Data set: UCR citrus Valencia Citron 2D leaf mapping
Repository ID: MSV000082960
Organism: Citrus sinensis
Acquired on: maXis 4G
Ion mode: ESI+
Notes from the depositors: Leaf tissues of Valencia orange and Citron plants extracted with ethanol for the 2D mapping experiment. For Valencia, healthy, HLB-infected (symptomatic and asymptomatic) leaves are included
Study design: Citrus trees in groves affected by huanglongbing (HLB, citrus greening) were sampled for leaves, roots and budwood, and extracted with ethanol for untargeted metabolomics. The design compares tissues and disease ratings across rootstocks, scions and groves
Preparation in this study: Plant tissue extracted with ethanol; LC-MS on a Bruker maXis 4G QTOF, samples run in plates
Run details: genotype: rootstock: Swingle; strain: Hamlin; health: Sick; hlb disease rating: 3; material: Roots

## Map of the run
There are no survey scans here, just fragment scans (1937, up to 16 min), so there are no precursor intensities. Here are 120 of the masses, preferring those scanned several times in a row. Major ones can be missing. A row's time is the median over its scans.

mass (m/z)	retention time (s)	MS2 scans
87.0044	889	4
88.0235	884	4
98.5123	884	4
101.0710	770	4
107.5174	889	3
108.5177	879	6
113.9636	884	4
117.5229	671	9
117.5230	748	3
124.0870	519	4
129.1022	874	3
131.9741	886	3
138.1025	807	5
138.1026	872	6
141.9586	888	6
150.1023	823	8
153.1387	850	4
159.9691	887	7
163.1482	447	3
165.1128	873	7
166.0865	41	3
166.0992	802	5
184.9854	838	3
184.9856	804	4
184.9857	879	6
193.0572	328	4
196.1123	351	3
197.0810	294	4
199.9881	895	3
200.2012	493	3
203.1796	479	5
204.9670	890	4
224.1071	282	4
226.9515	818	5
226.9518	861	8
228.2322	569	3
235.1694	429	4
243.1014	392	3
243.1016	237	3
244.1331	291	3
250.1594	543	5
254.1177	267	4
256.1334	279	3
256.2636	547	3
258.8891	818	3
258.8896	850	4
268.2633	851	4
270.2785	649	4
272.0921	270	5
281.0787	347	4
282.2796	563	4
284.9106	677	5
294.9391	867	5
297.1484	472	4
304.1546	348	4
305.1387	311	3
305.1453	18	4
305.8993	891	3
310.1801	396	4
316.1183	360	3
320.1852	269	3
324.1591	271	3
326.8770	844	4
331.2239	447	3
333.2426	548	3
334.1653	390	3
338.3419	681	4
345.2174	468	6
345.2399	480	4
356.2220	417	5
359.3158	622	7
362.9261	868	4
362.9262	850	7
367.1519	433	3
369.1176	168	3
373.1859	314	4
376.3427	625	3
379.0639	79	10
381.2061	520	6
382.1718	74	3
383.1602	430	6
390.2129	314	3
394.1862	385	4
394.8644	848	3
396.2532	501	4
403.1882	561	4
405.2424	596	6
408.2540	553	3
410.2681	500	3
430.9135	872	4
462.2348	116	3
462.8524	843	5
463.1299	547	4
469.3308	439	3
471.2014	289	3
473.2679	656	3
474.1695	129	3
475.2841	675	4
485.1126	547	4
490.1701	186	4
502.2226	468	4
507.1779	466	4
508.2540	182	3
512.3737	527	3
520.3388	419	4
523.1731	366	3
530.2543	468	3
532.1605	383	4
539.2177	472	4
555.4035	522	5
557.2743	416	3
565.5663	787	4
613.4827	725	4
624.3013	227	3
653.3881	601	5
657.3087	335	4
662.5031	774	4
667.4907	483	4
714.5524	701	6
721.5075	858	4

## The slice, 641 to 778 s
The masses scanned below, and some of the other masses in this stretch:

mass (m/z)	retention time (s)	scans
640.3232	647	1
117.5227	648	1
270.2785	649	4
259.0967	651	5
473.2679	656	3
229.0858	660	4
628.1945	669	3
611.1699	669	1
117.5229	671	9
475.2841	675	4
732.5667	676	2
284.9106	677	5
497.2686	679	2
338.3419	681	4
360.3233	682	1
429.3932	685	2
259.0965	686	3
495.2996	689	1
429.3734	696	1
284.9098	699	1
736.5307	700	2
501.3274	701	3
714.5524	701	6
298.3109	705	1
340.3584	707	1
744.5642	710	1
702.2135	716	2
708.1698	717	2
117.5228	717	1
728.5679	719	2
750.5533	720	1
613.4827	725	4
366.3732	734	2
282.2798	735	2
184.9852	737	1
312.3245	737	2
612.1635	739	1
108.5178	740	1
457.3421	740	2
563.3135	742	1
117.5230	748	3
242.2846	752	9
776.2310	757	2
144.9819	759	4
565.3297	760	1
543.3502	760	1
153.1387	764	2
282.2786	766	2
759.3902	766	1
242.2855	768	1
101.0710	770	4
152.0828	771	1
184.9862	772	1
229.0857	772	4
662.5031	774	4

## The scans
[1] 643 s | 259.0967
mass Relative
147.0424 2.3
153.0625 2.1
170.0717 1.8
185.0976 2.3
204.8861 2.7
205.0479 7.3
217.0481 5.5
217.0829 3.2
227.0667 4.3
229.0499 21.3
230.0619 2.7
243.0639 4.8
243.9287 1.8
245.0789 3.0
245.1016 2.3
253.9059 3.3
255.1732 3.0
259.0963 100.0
Ion formula C15H15O4+; adduct and structure open.
Fragment ions:
  185.0976 C13H13O+ (C2H2O3 lost)
  205.0479 C11H9O4+ (C4H6 lost)
  217.0481 C12H9O4+ (C3H6 lost)
  229.0499 C13H9O4+ (C2H6 lost)
  243.0639 C14H11O4+ (CH4 lost)
  245.0789 C14H13O4+ (CH2 lost)
  259.0963 precursor

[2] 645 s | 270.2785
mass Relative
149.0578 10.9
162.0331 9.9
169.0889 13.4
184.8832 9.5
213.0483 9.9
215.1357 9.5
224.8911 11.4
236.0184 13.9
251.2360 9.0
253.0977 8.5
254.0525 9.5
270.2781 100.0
Ion formula probably C17H36NO+. A better scan would help confirm this.

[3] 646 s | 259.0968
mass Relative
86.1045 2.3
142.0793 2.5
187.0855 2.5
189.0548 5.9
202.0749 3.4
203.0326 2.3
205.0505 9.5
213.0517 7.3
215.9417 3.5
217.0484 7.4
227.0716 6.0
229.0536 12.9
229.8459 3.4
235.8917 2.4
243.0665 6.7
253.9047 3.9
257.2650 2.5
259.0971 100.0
Ion formula C15H15O4+; adduct and structure open.

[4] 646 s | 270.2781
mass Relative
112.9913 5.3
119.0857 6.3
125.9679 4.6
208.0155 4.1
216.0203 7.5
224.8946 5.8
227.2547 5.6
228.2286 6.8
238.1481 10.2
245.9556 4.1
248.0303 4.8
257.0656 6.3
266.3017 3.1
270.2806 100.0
Ion formula probably C17H36NO+. A better scan would help confirm this.

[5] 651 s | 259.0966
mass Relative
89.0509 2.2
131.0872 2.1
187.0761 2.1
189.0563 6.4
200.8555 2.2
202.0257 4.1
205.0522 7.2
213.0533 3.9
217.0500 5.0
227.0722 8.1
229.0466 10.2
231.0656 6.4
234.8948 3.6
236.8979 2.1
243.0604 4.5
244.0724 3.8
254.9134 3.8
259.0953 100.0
Ion formula C15H15O4+; adduct and structure open.

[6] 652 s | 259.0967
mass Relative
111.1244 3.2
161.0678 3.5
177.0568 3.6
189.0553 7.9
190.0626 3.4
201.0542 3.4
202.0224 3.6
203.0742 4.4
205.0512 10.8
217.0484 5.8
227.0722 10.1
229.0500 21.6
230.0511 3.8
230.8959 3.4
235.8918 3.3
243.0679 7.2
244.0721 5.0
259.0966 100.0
Likely formula C15H14O4 ([M+H]+, ion C15H15O4+).
Fragment ions:
  189.0553 C11H9O3+ (C4H6O lost)
  201.0542 C12H9O3+ (C3H6O lost)
  205.0512 C11H9O4+ (C4H6 lost)
  217.0484 C12H9O4+ (C3H6 lost)
  229.0500 C13H9O4+ (C2H6 lost)
  259.0966 precursor

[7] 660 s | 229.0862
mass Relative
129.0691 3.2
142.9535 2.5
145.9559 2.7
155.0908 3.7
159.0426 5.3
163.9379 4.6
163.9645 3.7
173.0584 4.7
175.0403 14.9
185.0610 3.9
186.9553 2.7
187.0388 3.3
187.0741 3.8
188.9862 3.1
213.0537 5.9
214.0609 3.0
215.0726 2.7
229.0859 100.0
Ion formula C14H13O3+; adduct and structure open.
Fragment ions:
  129.0691 C10H9+
  159.0426 C10H7O2+ (C4H6O lost)
  173.0584 C11H9O2+ (C3H4O lost)
  175.0403 C10H7O3+ (C4H6 lost)
  185.0610 C12H9O2+ (C2H4O lost)
  187.0388 C11H7O3+ (C3H6 lost)
  187.0741 C12H11O2+ (C2H2O lost)
  213.0537 C13H9O3+ (CH4 lost)
  229.0859 precursor

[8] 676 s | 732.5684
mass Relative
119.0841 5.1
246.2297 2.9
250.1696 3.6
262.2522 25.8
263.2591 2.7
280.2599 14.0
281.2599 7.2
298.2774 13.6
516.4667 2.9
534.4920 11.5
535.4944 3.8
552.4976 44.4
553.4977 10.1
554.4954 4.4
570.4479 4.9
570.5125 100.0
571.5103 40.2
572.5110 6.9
Likely formula C40H77NO10 ([M+H]+, ion C40H78NO10+). Class: Sphingolipids.
Fragment ions:
  119.0841 C9H11+
  262.2522 C18H32N+
  534.4920 C34H64NO3+
  552.4976 C34H66NO4+
  553.4977 C38H65O2+
  554.4954 C37H64NO2+
  570.5125 C34H68NO5+
  571.5103 C38H67O3+

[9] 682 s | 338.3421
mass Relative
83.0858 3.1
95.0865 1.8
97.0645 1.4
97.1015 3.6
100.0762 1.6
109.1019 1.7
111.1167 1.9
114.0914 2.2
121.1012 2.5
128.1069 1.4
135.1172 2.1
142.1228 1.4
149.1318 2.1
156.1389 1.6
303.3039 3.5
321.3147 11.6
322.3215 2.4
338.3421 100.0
FA 22:1 amide, C22H43NO, [M+H]+ (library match). Class: fatty acid amide.
Fragment ions:
  83.0858 C6H11+
  95.0865 C7H11+
  97.0645 C6H9O+
  97.1015 C7H13+
  100.0762 C5H10NO+
  109.1019 C8H13+
  111.1167 C8H15+
  114.0914 C6H12NO+
  121.1012 C9H13+
  128.1069 C7H14NO+
  135.1172 C10H15+
  142.1228 C8H16NO+
  149.1318 C11H17+
  156.1389 C9H18NO+
  303.3039 C22H39+ (H2O + NH3 lost)
  321.3147 C22H41O+ (NH3 lost)
  338.3421 precursor

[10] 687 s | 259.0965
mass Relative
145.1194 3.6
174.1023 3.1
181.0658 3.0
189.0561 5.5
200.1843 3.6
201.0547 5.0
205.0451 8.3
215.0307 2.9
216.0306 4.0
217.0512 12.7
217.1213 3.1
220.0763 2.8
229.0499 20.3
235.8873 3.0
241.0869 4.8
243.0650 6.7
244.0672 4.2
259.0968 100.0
Ion formula C15H15O4+; adduct and structure open.
Fragment ions:
  181.0658 C13H9O+ (C2H6O3 lost)
  189.0561 C11H9O3+ (C4H6O lost)
  201.0547 C12H9O3+ (C3H6O lost)
  217.0512 C12H9O4+ (C3H6 lost)
  229.0499 C13H9O4+ (C2H6 lost)
  241.0869 C15H13O3+ (H2O lost)
  243.0650 C14H11O4+ (CH4 lost)
  259.0968 precursor

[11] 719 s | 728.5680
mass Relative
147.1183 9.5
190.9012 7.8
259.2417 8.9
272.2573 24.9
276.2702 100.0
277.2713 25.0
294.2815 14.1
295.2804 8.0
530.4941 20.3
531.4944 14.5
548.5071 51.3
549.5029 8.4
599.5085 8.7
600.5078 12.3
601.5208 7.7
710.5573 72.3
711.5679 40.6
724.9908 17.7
[M+H]+ of HexCer 35:2;O3, C41H77NO9.
Fragment ions:
  259.2417 C19H31+
  272.2573 C16H34NO2+
  276.2702 C19H34N+
  294.2815 C19H36NO+
  530.4941 C35H64NO2+
  548.5071 C35H66NO3+
  549.5029 C39H65O+
  601.5208 C39H69O4+
  710.5573 C41H76NO8+ (H2O lost)

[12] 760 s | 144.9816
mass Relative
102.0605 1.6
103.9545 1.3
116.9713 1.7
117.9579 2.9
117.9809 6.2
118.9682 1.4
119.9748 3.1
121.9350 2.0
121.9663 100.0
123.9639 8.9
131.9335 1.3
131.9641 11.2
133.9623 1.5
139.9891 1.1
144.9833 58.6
Reads as inorganic or metal-containing ion.

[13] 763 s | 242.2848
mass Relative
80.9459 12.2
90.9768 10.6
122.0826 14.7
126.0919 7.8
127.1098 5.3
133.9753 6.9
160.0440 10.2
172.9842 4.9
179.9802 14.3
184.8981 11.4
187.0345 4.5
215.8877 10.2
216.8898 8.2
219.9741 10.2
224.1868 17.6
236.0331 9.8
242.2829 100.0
Ion formula C16H36N+; adduct and structure open. A better scan would help confirm this. Some main peaks are unassigned, so the spectrum may be mixed.

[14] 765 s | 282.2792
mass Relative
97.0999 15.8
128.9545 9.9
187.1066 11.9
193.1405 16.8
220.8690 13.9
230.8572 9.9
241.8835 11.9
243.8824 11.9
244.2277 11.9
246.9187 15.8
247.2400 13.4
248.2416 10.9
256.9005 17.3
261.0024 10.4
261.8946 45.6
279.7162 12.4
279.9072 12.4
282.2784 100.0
Ion formula probably C18H36NO+. A better scan would help confirm this. Some main peaks are unassigned, so the spectrum may be mixed.

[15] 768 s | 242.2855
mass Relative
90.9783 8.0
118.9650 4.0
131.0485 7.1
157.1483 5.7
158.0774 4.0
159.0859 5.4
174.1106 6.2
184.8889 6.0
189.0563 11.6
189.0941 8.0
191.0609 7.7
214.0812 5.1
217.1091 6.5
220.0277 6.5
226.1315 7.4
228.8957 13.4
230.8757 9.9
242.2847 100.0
Ion formula probably C16H36N+. A better scan would help confirm this.

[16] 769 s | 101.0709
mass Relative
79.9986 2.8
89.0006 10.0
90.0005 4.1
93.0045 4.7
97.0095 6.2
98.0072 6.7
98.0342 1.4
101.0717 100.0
Ion formula probably C4H9N2O+. A better scan would help confirm this.

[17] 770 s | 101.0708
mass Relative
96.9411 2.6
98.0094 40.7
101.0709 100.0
Ion formula probably C4H9N2O+. A better scan would help confirm this.

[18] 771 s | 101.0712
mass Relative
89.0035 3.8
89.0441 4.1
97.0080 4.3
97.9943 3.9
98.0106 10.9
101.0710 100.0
Ion formula probably C4H9N2O+.

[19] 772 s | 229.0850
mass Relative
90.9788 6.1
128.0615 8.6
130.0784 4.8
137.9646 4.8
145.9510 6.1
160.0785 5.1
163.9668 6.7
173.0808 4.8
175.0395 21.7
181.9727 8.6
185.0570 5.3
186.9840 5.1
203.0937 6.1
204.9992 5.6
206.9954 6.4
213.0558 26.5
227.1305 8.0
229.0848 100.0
Ion formula C14H13O3+; adduct and structure open. A better scan would help confirm this.

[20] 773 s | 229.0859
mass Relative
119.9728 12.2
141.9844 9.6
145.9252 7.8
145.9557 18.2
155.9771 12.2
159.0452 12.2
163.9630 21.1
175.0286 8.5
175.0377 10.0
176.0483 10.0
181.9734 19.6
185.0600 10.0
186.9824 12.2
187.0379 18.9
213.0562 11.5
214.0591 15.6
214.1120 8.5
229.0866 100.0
Ion formula probably C14H13O3+.

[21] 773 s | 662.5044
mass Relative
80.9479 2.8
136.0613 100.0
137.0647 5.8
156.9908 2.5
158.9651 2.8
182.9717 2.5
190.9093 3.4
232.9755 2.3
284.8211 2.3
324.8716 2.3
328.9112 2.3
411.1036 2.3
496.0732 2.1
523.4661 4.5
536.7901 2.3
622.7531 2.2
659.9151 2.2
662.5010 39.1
Likely formula C40H63N5O3 ([M+H]+, ion C40H64N5O3+). A better scan would help confirm this.
Fragment ions:
  136.0613 C5H6N5+
  523.4661 C35H59N2O+
  662.5010 precursor
Structure candidates for C40H63N5O3 [M+H]+, most likely first:
  adenosylhopane, CC(CCC1OC(n2cnc3c(N)ncnc32)C(O)C1O)C1CCC2(C)C1CCC1(C)C2CCC2C3(C)CCCC(C)(C)C3CCC21C: 24%
  CC(CCC1OC(n2cnc3c(N)ncnc32)C(O)C1O)C1CC2CCC3(C)C(CCC4C5(C)CCCC(C)(C)C5CCC43C)C2(C)C1: 12%
  other: 64%

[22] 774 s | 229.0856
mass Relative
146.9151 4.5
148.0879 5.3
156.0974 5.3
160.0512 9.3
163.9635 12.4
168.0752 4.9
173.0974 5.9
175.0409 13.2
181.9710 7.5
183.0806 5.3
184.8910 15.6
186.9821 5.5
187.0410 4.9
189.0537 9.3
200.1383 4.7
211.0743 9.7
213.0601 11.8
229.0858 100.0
Ion formula probably C14H13O3+.

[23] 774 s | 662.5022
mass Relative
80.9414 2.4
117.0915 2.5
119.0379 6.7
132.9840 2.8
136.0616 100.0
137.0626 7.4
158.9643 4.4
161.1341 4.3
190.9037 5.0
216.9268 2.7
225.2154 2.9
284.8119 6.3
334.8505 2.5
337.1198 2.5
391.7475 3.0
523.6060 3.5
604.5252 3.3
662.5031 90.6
Likely formula C40H63N5O3 ([M+H]+, ion C40H64N5O3+). A better scan would help confirm this.
Fragment ions:
  136.0616 C5H6N5+
  662.5031 precursor
Structure candidates for C40H63N5O3 [M+H]+, most likely first:
  adenosylhopane, CC(CCC1OC(n2cnc3c(N)ncnc32)C(O)C1O)C1CCC2(C)C1CCC1(C)C2CCC2C3(C)CCCC(C)(C)C3CCC21C: 24%
  CC(CCC1OC(n2cnc3c(N)ncnc32)C(O)C1O)C1CC2CCC3(C)C(CCC4C5(C)CCCC(C)(C)C5CCC43C)C2(C)C1: 12%
  other: 64%

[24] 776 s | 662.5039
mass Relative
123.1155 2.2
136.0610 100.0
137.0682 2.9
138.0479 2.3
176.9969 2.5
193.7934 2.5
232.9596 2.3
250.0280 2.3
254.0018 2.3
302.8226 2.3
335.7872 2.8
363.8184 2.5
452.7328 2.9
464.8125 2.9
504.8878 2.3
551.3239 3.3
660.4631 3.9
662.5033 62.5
Likely formula C40H63N5O3 ([M+H]+, ion C40H64N5O3+). A better scan would help confirm this.
Fragment ions:
  136.0610 C5H6N5+
  662.5033 precursor
Structure candidates for C40H63N5O3 [M+H]+, most likely first:
  adenosylhopane, CC(CCC1OC(n2cnc3c(N)ncnc32)C(O)C1O)C1CCC2(C)C1CCC1(C)C2CCC2C3(C)CCCC(C)(C)C3CCC21C: 24%
  CC(CCC1OC(n2cnc3c(N)ncnc32)C(O)C1O)C1CC2CCC3(C)C(CCC4C5(C)CCCC(C)(C)C5CCC43C)C2(C)C1: 8%
  other: 68%

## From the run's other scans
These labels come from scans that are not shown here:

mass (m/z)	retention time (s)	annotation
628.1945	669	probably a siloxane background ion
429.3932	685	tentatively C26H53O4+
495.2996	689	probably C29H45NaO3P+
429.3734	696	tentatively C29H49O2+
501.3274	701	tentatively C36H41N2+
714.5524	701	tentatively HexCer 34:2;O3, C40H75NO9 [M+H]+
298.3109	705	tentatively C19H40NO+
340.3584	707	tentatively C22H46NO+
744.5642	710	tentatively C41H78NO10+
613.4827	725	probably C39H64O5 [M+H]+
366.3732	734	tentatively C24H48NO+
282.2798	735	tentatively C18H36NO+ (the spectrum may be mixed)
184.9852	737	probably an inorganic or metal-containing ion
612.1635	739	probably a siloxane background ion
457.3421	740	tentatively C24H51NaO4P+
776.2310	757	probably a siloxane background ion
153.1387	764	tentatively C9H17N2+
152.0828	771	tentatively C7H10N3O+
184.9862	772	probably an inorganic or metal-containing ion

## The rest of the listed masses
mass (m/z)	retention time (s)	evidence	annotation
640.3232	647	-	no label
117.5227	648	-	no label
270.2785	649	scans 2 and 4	tentatively C17H36NO+
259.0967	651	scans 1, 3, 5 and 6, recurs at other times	probably C15H14O4 [M+H]+ (perhaps background, or a peak's tail)
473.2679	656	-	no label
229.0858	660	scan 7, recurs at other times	C14H13O3+ (perhaps background, or a peak's tail)
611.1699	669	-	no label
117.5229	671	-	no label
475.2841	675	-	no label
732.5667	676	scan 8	probably C40H77NO10 [M+H]+
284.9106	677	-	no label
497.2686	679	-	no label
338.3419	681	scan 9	putatively FA 22:1 amide, C22H43NO [M+H]+, usually a lab contaminant
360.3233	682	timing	probably [M+Na]+ of the molecule that gives 338.3419 (putatively FA 22:1 amide), usually a lab contaminant
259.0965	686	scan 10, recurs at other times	C15H15O4+ (perhaps background, or a peak's tail)
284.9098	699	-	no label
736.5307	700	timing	probably [M+Na]+ of the molecule that gives 714.5524 (tentatively HexCer 34:2;O3)
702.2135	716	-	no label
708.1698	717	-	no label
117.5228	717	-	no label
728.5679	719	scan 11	HexCer 35:2;O3, C41H77NO9 [M+H]+
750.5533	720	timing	probably [M+Na]+ of the molecule that gives 728.5679 (HexCer 35:2;O3)
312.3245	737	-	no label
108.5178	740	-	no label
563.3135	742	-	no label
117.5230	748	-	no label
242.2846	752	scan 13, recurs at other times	probably C16H36N+ (the spectrum may be mixed) (perhaps background, or a peak's tail)
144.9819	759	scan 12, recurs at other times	probably an inorganic or metal-containing ion (perhaps background, or a peak's tail)
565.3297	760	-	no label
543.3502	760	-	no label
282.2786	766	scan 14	tentatively C18H36NO+ (the spectrum may be mixed)
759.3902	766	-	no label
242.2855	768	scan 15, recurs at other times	tentatively C16H36N+ (perhaps background, or a peak's tail)
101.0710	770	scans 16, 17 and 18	tentatively C4H9N2O+
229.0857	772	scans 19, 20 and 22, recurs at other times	probably C14H13O3+ (perhaps background, or a peak's tail)
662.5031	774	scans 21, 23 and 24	probably C40H63N5O3 [M+H]+

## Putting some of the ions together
- At 681 s, 2 masses probably come from one molecule, putatively FA 22:1 amide (C22H43NO), usually a lab contaminant: 338.3419 [M+H]+ and 360.3233 [M+Na]+.
- At 701 s, 2 masses probably come from one molecule, tentatively HexCer 34:2;O3 (C40H75NO9): 714.5524 [M+H]+ and 736.5307 [M+Na]+.
- At 719 s, 2 masses probably come from one molecule, HexCer 35:2;O3 (C41H77NO9): 728.5679 [M+H]+ and 750.5533 [M+Na]+.